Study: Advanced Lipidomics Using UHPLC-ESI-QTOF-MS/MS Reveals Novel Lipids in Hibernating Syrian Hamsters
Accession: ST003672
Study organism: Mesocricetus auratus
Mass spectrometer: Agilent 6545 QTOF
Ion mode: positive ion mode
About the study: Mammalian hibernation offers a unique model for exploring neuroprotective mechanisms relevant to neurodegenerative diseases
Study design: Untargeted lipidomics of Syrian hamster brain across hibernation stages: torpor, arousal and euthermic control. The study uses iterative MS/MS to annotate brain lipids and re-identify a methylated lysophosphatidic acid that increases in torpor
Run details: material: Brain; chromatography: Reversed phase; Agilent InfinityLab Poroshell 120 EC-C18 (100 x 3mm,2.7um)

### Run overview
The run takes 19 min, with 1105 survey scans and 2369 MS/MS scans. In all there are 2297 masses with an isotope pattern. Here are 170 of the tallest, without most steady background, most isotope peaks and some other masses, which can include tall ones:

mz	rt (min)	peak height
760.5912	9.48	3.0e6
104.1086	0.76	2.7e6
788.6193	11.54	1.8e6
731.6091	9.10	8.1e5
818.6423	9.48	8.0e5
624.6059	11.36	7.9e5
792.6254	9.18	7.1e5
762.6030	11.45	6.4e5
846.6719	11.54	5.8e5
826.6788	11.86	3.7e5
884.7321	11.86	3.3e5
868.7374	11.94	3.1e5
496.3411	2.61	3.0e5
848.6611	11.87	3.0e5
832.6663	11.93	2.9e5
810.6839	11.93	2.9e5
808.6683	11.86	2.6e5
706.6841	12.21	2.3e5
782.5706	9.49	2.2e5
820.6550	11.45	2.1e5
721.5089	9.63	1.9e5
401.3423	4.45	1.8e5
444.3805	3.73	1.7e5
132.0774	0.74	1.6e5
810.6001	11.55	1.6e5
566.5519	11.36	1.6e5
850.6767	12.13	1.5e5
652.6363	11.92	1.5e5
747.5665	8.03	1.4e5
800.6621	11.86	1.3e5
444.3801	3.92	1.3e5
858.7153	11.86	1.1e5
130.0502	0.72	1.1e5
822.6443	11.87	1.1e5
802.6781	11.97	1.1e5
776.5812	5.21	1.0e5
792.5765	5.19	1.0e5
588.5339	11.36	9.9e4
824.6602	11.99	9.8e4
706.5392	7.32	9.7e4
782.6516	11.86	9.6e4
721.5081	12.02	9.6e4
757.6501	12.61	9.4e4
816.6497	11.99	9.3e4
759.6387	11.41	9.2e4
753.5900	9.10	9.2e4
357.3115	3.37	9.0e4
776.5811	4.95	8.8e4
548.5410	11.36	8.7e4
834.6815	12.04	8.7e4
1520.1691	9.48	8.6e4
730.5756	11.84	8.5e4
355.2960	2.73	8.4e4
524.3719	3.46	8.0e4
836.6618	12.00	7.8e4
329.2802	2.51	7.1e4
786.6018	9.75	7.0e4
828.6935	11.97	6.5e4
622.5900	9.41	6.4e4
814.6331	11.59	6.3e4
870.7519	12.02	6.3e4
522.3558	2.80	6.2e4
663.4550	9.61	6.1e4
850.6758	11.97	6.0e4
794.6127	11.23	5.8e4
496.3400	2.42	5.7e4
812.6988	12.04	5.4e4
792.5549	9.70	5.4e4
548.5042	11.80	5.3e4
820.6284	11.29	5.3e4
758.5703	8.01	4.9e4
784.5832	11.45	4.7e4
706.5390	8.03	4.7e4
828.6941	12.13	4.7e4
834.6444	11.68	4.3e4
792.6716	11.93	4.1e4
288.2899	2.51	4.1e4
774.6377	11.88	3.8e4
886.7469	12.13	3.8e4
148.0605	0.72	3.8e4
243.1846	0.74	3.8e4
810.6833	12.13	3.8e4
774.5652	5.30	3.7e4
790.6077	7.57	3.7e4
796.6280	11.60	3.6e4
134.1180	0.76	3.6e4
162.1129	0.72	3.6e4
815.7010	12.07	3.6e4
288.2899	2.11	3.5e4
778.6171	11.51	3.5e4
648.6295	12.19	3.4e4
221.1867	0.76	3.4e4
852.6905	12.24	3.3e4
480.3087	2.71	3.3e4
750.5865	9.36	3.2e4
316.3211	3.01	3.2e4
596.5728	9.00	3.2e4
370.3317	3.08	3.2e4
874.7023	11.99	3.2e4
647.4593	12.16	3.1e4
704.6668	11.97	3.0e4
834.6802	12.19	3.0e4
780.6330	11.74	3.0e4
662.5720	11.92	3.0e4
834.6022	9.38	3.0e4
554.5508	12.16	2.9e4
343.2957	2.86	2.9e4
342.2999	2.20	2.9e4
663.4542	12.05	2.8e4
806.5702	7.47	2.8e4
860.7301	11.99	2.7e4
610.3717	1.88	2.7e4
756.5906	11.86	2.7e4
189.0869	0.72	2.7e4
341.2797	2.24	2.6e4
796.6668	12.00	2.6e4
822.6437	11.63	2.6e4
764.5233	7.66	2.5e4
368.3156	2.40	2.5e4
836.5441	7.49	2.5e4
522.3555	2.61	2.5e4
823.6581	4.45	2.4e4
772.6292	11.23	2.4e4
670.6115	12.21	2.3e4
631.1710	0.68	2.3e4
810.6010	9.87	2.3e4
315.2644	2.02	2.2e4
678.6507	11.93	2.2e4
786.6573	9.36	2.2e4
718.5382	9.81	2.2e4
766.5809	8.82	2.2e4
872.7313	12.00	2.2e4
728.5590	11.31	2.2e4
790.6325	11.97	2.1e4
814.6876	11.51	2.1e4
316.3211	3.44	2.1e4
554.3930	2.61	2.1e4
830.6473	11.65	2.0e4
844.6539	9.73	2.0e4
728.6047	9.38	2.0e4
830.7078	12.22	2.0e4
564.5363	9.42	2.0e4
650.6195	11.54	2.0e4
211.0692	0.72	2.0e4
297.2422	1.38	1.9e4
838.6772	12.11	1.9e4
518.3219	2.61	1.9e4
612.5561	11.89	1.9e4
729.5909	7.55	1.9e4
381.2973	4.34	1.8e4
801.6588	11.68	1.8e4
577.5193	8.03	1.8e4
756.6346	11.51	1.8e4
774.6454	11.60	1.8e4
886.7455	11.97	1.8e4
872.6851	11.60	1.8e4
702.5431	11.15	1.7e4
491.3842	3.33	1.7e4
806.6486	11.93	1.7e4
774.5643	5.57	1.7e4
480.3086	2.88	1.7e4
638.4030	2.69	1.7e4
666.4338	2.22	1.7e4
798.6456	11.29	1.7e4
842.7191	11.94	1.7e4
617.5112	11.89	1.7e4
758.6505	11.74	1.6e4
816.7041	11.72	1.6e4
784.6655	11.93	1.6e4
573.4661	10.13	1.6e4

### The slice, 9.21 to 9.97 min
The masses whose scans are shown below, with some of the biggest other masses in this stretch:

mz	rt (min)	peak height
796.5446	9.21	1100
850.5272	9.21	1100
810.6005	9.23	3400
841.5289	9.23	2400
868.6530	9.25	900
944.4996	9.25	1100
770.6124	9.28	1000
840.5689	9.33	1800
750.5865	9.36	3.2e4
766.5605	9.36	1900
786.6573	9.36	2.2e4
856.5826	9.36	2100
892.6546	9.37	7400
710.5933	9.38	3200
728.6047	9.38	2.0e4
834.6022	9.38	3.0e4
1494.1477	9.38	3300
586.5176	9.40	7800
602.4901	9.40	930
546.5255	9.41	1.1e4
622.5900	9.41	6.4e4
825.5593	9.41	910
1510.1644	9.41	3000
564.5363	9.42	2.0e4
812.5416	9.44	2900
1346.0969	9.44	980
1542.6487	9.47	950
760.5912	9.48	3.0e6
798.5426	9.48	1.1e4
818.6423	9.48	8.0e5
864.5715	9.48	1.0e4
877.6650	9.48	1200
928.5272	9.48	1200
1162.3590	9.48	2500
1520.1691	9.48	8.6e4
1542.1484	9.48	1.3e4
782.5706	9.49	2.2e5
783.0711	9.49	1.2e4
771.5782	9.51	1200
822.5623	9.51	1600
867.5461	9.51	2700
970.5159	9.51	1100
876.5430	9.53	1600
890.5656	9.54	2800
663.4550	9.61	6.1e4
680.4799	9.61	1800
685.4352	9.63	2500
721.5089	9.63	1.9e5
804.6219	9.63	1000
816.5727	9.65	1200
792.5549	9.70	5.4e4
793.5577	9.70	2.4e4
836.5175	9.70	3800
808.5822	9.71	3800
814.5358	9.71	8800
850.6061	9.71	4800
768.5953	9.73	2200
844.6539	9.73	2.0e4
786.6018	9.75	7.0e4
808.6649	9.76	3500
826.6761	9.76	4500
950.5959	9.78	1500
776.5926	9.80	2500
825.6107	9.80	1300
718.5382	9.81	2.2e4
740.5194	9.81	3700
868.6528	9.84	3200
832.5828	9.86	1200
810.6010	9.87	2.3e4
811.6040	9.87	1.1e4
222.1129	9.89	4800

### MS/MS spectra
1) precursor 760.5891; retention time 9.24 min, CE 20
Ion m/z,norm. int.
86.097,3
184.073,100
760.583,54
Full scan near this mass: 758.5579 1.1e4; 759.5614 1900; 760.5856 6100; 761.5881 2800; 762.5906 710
Tentative composition C42H83NO8P+. Estimated probability 0.83.
Peak assignments:
184.073 = C5H15NO4P+
760.583 = C42H83NO8P+ (precursor)

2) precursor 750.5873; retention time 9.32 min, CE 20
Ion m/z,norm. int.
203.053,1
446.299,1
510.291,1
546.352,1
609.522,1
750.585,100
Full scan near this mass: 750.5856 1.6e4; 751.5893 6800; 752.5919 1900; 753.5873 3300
Tentative composition C42H81NNaO8+. Estimated probability 0.53.
Peak assignments:
203.053 = C6H12NaO6+
750.585 = C42H81NNaO8+ (precursor)

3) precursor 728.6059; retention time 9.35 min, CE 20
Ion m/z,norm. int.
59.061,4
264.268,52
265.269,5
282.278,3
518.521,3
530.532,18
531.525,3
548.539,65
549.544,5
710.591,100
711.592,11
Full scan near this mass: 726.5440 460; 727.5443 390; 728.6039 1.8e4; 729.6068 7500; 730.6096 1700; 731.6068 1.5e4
Appears at about the same time as scan 2, and together they fit one molecule, C42H81NO8, as [M+Na]+ there and [M+H]+ here. Level 3: HexCer 18:1;O2/18:0 | C42H81NO8 | [M+H]+.
Peak assignments:
264.268 = C18H34N+
548.539 = C36H70NO2+
710.591 = C42H80NO7+ (loss of H2O)

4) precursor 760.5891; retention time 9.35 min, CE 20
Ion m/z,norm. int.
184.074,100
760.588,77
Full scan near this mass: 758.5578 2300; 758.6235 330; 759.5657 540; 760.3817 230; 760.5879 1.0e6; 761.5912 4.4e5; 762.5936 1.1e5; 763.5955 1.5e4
Likely formula C42H82NO8P ([M+H]+, ion C42H83NO8P+). Estimated probability 0.96. Class: Glycerophospholipids.
Peak assignments:
184.074 = C5H15NO4P+
760.588 = C42H83NO8P+ (precursor)

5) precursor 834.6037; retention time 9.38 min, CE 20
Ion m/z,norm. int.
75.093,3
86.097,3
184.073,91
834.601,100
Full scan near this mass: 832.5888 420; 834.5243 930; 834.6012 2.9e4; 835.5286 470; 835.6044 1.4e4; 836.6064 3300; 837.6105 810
Fragments are those of a phosphatidylcholine. Mass fits PC 40:6, C48H84NO8P, as [M+H]+.
Peak assignments:
184.073 = C5H15NO4P+
834.601 = C48H85NO8P+ (precursor)

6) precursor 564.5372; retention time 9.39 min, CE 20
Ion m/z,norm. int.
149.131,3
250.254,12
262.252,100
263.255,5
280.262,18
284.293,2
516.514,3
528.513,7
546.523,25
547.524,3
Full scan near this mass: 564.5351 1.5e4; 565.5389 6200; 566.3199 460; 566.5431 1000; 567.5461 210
A weak lead: Cer 36:2;O2, C36H69NO3, [M+H]+. Estimated probability 0.64.
Peak assignments:
250.254 = C17H32N+
262.252 = C18H32N+
280.262 = C18H34NO+
528.513 = C36H66NO+ (loss of 2 H2O)
546.523 = C36H68NO2+ (loss of H2O)

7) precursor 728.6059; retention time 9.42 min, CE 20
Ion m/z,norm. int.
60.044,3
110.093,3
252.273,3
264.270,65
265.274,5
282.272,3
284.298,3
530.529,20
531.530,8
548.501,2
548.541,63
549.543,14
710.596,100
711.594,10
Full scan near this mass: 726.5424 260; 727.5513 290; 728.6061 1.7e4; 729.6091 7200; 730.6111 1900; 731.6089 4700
Comes out with scan 2, and the two masses fit one molecule, C42H81NO8, as [M+Na]+ there and [M+H]+ here. HexCer 18:1;O2/18:0, C42H81NO8, [M+H]+; hexosylceramide by its class-specific fragments.
Peak assignments:
530.529 = C36H68NO+
548.541 = C36H70NO2+

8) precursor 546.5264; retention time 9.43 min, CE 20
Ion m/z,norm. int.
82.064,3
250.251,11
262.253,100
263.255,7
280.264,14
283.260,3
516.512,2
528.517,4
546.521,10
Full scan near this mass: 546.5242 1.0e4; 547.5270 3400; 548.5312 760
Elutes with scan 6, and the two masses fit one molecule, C36H69NO3, as [M+H]+ there and [M+H-H2O]+ here. A weak lead: Cer 36:2;O2, C36H69NO3, [M+H-H2O]+. Estimated probability 0.62.
Peak assignments:
262.253 = C18H32N+
280.264 = C18H34NO+
546.521 = C36H68NO2+ (precursor)

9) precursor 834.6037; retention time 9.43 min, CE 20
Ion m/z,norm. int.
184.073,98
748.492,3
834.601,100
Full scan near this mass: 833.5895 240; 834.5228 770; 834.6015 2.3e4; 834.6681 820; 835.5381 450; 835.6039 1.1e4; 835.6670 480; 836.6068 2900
phosphatidylcholine; PC 40:6; C48H84NO8P; [M+H]+.
Peak assignments:
184.073 = C5H15NO4P+
834.601 = C48H85NO8P+ (precursor)

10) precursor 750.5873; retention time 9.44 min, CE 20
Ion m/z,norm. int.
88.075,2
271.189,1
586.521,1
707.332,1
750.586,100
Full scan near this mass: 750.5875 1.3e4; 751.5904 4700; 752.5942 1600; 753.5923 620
Appears at about the same time as scan 3, and the two masses fit one molecule, C42H81NO8, as [M+H]+ there and [M+Na]+ here. Lipid HexCer 36:1;O2 (C42H81NO8, [M+Na]+); chains and positions are not fixed. Another ion of the same compound would help confirm this. Estimated probability 0.92.
Peak assignments:
88.075 = C4H10NO+
271.189 = C13H28NaO4+
750.586 = C42H81NNaO8+ (precursor)

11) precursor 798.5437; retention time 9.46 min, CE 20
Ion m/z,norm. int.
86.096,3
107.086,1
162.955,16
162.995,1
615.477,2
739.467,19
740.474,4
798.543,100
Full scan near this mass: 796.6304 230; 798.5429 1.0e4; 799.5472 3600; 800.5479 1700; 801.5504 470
Likely the lipid PC 34:1 (C42H82NO8P, [M+K]+). Estimated probability 0.72.
Peak assignments:
86.096 = C5H12N+
107.086 = C8H11+
162.955 = C2H5KO4P+
739.467 = C39H73KO8P+ (loss of C3H9N)
798.543 = C42H82KNO8P+ (precursor)

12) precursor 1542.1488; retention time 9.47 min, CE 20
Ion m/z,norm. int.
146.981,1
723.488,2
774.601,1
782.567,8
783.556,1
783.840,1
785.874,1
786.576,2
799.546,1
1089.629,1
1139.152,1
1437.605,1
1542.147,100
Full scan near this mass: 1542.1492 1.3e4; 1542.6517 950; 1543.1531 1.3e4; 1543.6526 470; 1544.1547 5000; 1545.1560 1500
Comes out with scan 11, and together they fit one molecule, C42H82NO8P, as [M+K]+ there and [2M+Na]+ here. The ion is then C84H164N2NaO16P2+.

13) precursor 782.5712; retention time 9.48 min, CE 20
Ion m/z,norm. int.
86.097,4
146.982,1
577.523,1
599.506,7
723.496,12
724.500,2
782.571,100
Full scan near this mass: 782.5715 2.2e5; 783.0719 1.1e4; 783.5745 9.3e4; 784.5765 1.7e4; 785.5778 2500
Comes out with scan 11, and the two masses fit one molecule, C42H82NO8P, as [M+K]+ there and [M+Na]+ here. So this ion is probably C42H82NNaO8P+.
Peak assignments:
86.097 = C5H12N+
146.982 = C2H5NaO4P+
723.496 = C39H73NaO8P+ (loss of C3H9N)
782.571 = C42H82NNaO8P+ (precursor)

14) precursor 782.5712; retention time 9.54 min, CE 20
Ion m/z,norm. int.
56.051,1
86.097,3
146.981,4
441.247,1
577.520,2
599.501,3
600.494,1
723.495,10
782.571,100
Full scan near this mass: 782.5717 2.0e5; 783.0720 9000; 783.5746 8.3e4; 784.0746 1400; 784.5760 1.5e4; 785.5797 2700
Comes out with scan 11, and together they fit one molecule, C42H82NO8P, as [M+K]+ there and [M+Na]+ here. The ion is then C42H82NNaO8P+.
Peak assignments:
86.097 = C5H12N+
146.981 = C2H5NaO4P+
577.520 = C37H69O4+
600.494 = C36H67NNaO4+
723.495 = C39H73NaO8P+ (loss of C3H9N)
782.571 = C42H82NNaO8P+ (precursor)

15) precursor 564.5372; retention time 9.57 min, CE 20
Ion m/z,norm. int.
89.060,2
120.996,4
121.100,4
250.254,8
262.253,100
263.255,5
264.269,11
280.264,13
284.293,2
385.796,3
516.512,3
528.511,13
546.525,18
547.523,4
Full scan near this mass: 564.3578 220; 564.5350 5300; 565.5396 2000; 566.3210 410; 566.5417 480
A weak lead: Cer 36:2;O2, C36H69NO3, [M+H]+. Estimated probability 0.64.
Peak assignments:
262.253 = C18H32N+
264.269 = C18H34N+
280.264 = C18H34NO+
528.511 = C36H66NO+ (loss of 2 H2O)
546.525 = C36H68NO2+ (loss of H2O)

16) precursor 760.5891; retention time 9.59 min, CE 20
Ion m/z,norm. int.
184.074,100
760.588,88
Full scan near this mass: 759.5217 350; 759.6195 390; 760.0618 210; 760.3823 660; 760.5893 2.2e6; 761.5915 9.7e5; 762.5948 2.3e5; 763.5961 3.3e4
Likely formula C42H82NO8P ([M+H]+, ion C42H83NO8P+). Estimated probability 0.81.
Peak assignments:
184.074 = C5H15NO4P+
760.588 = C42H83NO8P+ (precursor)

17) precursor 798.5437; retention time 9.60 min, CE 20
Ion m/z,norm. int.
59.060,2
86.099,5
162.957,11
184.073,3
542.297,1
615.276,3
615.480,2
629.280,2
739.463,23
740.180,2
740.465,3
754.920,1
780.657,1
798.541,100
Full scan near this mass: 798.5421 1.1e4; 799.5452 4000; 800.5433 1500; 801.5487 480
Composition C42H82KNO8P+; not identified further. Another ion of the same compound would help confirm this.

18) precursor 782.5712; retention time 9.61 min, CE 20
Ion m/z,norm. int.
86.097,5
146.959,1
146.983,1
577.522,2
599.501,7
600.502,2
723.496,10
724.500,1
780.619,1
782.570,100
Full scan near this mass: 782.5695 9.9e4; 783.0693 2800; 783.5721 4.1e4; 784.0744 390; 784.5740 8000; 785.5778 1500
Appears at about the same time as scan 11, and the two masses fit one molecule, C42H82NO8P, as [M+K]+ there and [M+Na]+ here. So this ion is probably C42H82NNaO8P+.

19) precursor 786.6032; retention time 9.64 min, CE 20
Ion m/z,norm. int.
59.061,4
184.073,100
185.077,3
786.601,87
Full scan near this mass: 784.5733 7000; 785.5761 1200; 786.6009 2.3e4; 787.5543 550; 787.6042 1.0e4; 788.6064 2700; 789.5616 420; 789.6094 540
phosphatidylcholine; PC 36:2; C44H84NO8P; [M+H]+.
Peak assignments:
184.073 = C5H15NO4P+
786.601 = C44H85NO8P+ (precursor)

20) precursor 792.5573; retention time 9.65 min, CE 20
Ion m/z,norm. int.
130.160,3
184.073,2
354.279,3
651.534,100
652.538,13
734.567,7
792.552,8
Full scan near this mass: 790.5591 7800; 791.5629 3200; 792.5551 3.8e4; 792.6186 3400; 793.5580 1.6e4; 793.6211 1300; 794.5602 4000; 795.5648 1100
Lipid: PE 40:6 (C45H78NO8P, [M+H]+).
Peak assignments:
651.534 = C43H71O4+
792.552 = C45H79NO8P+ (precursor)

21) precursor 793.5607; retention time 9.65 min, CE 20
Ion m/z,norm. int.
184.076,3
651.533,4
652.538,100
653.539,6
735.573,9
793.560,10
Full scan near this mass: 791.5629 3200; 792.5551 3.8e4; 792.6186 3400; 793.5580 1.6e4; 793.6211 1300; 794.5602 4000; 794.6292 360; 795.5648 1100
Composition C45H79NO8P+; not identified further. The selected precursor is its M+1 isotope peak.

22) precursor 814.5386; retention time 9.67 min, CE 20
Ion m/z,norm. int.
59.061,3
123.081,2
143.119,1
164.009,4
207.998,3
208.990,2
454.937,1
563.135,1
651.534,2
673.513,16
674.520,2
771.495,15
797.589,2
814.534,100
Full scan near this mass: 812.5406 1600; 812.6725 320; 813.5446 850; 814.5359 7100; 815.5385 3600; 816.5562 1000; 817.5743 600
Elutes with scan 20, and the two masses fit one molecule, C45H78NO8P, as [M+H]+ there and [M+Na]+ here. So this ion is probably C45H78NNaO8P+.
Peak assignments:
123.081 = C8H11O+
164.009 = C2H8NNaO4P+
207.998 = C3H8NNaO6P+
771.495 = C43H73NaO8P+ (loss of C2H5N)
814.534 = C45H78NNaO8P+ (precursor)

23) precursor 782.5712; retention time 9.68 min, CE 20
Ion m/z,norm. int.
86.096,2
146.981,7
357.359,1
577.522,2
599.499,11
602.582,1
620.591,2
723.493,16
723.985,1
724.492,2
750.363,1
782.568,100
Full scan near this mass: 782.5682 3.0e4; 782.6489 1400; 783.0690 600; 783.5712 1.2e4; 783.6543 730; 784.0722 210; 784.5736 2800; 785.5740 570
This mass peaks at the same time as that of scan 11, and the two masses fit one molecule, C42H82NO8P, as [M+K]+ there and [M+Na]+ here. That would make the ion C42H82NNaO8P+.
Peak assignments:
86.096 = C5H12N+
146.981 = C2H5NaO4P+
577.522 = C40H67NO+•
599.499 = C37H68NaO4+
723.493 = C39H73NaO8P+ (loss of C3H9N)
782.568 = C42H82NNaO8P+ (precursor)

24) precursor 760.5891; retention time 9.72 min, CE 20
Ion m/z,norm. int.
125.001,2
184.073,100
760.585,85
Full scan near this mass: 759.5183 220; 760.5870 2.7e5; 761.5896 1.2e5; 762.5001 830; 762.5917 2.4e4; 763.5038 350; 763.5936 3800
Likely the lipid PC 34:1 (C42H82NO8P, [M+H]+). Estimated probability 0.83.
Peak assignments:
184.073 = C5H15NO4P+
760.585 = C42H83NO8P+ (precursor)

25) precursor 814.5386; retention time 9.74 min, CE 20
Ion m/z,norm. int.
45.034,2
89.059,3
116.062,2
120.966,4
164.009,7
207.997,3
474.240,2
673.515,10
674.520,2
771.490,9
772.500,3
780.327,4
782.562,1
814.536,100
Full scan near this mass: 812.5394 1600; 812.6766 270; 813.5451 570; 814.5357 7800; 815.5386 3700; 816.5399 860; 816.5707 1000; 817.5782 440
Elutes with scan 20, and the two masses fit one molecule, C45H78NO8P, as [M+H]+ there and [M+Na]+ here. So this ion is probably C45H78NNaO8P+.

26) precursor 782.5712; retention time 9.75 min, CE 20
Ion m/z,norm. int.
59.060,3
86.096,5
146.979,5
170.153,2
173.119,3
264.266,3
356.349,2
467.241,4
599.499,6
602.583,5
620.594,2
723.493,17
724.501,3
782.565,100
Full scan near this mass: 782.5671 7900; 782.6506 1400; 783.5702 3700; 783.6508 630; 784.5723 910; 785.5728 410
This mass peaks at the same time as that of scan 11, and together they fit one molecule, C42H82NO8P, as [M+K]+ there and [M+Na]+ here. Likely the lipid PC 34:1 (C42H82NO8P, [M+Na]+). A better scan would help confirm this. Estimated probability 0.74.
Peak assignments:
86.096 = C5H12N+
170.153 = C10H20NO+
264.266 = C16H35NNa+
599.499 = C37H68NaO4+
602.583 = C38H77NNaO2+
620.594 = C38H79NNaO3+
723.493 = C39H73NaO8P+ (loss of C3H9N)
782.565 = C42H82NNaO8P+ (precursor)

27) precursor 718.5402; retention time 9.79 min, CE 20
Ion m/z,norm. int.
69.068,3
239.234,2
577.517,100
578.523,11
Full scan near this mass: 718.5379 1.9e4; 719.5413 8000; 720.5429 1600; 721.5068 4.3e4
PE 34:1, C39H76NO8P, [M+H]+; phosphatidylethanolamine by its class-specific fragments. Only the total of carbons and double bonds is known.
Peak assignments:
577.517 = C37H69O4+

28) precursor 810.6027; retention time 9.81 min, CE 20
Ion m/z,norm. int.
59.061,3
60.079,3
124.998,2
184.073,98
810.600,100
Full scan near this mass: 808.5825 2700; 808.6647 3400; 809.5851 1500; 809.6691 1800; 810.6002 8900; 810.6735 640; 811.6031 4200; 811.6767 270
Fragments are those of a phosphatidylcholine. Mass fits PC 38:4, C46H84NO8P, as [M+H]+. Only the total of carbons and double bonds is known.
Peak assignments:
184.073 = C5H15NO4P+
810.600 = C46H85NO8P+ (precursor)

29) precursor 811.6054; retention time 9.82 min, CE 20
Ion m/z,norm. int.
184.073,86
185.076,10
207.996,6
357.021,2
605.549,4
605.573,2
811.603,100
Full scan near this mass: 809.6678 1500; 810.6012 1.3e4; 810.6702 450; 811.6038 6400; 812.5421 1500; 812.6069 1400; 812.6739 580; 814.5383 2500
Likely the lipid PC 38:4 (C46H84NO8P, [M+H]+). The selected precursor is its M+1 isotope peak. Estimated probability 0.88.

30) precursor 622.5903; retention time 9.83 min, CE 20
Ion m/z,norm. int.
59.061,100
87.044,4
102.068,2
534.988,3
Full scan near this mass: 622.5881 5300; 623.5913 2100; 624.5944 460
Small ions: 59.061 C2H7N2+. Candidate ion formulas, none certain: C38H76N3O3+, score 0.09. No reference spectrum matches.

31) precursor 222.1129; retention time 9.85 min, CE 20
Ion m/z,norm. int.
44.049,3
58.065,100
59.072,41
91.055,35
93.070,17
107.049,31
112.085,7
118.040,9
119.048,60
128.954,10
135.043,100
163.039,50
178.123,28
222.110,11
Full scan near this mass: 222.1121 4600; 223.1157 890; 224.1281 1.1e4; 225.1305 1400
Composition C12H16NO3+; not identified further. Estimated probability 1.00.
Peak assignments:
58.065 = C3H8N+
91.055 = C7H7+
93.070 = C7H9+
107.049 = C7H7O+
119.048 = C8H7O+
163.039 = C9H7O3+ (loss of C3H9N)
178.123 = C11H16NO+ (loss of CO2)

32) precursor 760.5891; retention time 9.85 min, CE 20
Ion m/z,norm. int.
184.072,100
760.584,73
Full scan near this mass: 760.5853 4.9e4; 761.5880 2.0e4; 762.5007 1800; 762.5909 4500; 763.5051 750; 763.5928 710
Likely formula C42H82NO8P ([M+H]+, ion C42H83NO8P+). Estimated probability 0.75.
Peak assignments:
184.072 = C5H15NO4P+
760.584 = C42H83NO8P+ (precursor)

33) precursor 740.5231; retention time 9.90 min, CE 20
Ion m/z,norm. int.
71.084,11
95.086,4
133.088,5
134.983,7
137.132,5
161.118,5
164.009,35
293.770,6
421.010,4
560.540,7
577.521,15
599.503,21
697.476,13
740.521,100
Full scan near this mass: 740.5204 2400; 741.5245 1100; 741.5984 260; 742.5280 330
Comes out with scan 27, and the two masses fit one molecule, C39H76NO8P, as [M+H]+ there and [M+Na]+ here. Likely the lipid PE 34:1 (C39H76NO8P, [M+Na]+). Estimated probability 0.74.
Peak assignments:
95.086 = C7H11+
134.983 = C3H4O4P+
137.132 = C10H17+
161.118 = C8H17O3+
164.009 = C2H8NNaO4P+
560.540 = C37H70NO2+
697.476 = C37H71NaO8P+ (loss of C2H5N)
740.521 = C39H76NNaO8P+ (precursor)

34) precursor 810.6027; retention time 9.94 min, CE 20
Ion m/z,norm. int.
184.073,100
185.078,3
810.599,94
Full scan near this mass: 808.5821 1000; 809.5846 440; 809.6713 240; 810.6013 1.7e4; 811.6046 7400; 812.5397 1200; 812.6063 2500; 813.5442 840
Likely formula C46H84NO8P ([M+H]+, ion C46H85NO8P+). Estimated probability 0.94.
Peak assignments:
184.073 = C5H15NO4P+
810.599 = C46H85NO8P+ (precursor)

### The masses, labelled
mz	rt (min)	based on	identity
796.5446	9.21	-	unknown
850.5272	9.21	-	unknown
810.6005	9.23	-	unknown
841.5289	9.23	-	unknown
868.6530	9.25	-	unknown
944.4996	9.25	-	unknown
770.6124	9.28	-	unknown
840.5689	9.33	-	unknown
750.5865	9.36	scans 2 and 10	likely HexCer 36:1;O2, C42H81NO8 [M+Na]+
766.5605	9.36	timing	probably [M+K]+ of the molecule that gives 750.5865 (likely HexCer 36:1;O2)
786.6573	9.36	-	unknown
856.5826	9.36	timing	probably [M+Na]+ of the molecule that gives 834.6022 (PC 40:6)
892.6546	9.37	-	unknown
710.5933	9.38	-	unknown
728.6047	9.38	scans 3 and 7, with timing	probably [M+H]+ of the molecule that gives 750.5865 (likely HexCer 36:1;O2)
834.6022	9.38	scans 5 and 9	PC 40:6, C48H84NO8P [M+H]+
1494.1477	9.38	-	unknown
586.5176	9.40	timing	probably [M+Na]+ of the molecule that gives 564.5363 (tentatively Cer 36:2;O2)
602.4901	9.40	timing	probably [M+K]+ of the molecule that gives 564.5363 (tentatively Cer 36:2;O2)
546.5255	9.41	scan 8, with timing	probably [M+H-H2O]+ of the molecule that gives 564.5363 (tentatively Cer 36:2;O2)
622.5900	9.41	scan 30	unknown
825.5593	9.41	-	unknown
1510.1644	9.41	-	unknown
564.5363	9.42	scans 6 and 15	tentatively Cer 36:2;O2, C36H69NO3 [M+H]+
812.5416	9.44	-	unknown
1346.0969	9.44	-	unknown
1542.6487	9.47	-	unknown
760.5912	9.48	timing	probably [M+H]+ of the molecule that gives 782.5706 (likely PC 34:1)
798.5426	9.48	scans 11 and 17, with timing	probably [M+K]+ of the molecule that gives 782.5706 (likely PC 34:1)
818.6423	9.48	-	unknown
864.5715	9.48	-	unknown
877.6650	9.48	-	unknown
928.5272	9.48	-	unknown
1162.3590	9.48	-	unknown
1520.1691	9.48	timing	probably [2M+H]+ of the molecule that gives 782.5706 (likely PC 34:1)
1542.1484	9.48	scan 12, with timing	probably [2M+Na]+ of the molecule that gives 782.5706 (likely PC 34:1)
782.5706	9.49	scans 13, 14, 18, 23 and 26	likely PC 34:1, C42H82NO8P [M+Na]+
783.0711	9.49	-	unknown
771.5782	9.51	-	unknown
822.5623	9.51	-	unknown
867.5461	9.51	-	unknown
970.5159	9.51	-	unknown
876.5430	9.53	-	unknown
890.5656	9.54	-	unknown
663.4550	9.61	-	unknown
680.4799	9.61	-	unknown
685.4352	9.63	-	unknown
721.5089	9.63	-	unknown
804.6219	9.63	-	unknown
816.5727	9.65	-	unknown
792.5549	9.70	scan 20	PE 40:6, C45H78NO8P [M+H]+
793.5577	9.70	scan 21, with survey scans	probably an isotope peak of 792.5549
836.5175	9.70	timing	probably [M+2Na-H]+ of the molecule that gives 792.5549 (PE 40:6)
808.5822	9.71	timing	probably [M+Na]+ of the molecule that gives 786.6018 (PC 36:2)
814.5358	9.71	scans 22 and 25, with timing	probably [M+Na]+ of the molecule that gives 792.5549 (PE 40:6)
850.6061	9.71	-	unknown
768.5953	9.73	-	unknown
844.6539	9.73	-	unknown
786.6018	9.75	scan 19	PC 36:2, C44H84NO8P [M+H]+
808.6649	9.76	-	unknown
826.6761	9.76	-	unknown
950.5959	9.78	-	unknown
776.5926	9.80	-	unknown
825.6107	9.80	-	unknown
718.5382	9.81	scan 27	PE 34:1, C39H76NO8P [M+H]+
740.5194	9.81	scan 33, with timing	probably [M+Na]+ of the molecule that gives 718.5382 (PE 34:1)
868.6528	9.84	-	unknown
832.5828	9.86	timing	probably [M+Na]+ of the molecule that gives 810.6010 (PC 38:4)
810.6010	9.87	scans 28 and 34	PC 38:4, C46H84NO8P [M+H]+
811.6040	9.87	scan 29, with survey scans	probably an isotope peak of 810.6010
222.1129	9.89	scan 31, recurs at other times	C12H16NO3+ (perhaps background, or a peak's tail)

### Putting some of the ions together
- At 9.36 min, 3 masses probably come from one molecule, likely HexCer 36:1;O2 (C42H81NO8): 750.5865 [M+Na]+, 728.6047 [M+H]+ and 766.5605 [M+K]+.
- At 9.38 min, 2 masses probably come from one molecule, PC 40:6 (C48H84NO8P): 834.6022 [M+H]+ and 856.5826 [M+Na]+.
- At 9.42 min, 4 masses probably come from one molecule, tentatively Cer 36:2;O2 (C36H69NO3): 564.5363 [M+H]+, 586.5176 [M+Na]+, 602.4901 [M+K]+ and 546.5255 [M+H-H2O]+.
- At 9.49 min, 5 masses probably come from one molecule, likely PC 34:1 (C42H82NO8P): 782.5706 [M+Na]+, 760.5912 [M+H]+, 798.5426 [M+K]+, 1520.1691 [2M+H]+ and 1542.1484 [2M+Na]+.
- At 9.70 min, 3 masses probably come from one molecule, PE 40:6 (C45H78NO8P): 792.5549 [M+H]+, 814.5358 [M+Na]+ and 836.5175 [M+2Na-H]+.
- At 9.75 min, 2 masses probably come from one molecule, PC 36:2 (C44H84NO8P): 786.6018 [M+H]+ and 808.5822 [M+Na]+.
- At 9.81 min, 2 masses probably come from one molecule, PE 34:1 (C39H76NO8P): 718.5382 [M+H]+ and 740.5194 [M+Na]+.
- At 9.87 min, 2 masses probably come from one molecule, PC 38:4 (C46H84NO8P): 810.6010 [M+H]+ and 832.5828 [M+Na]+.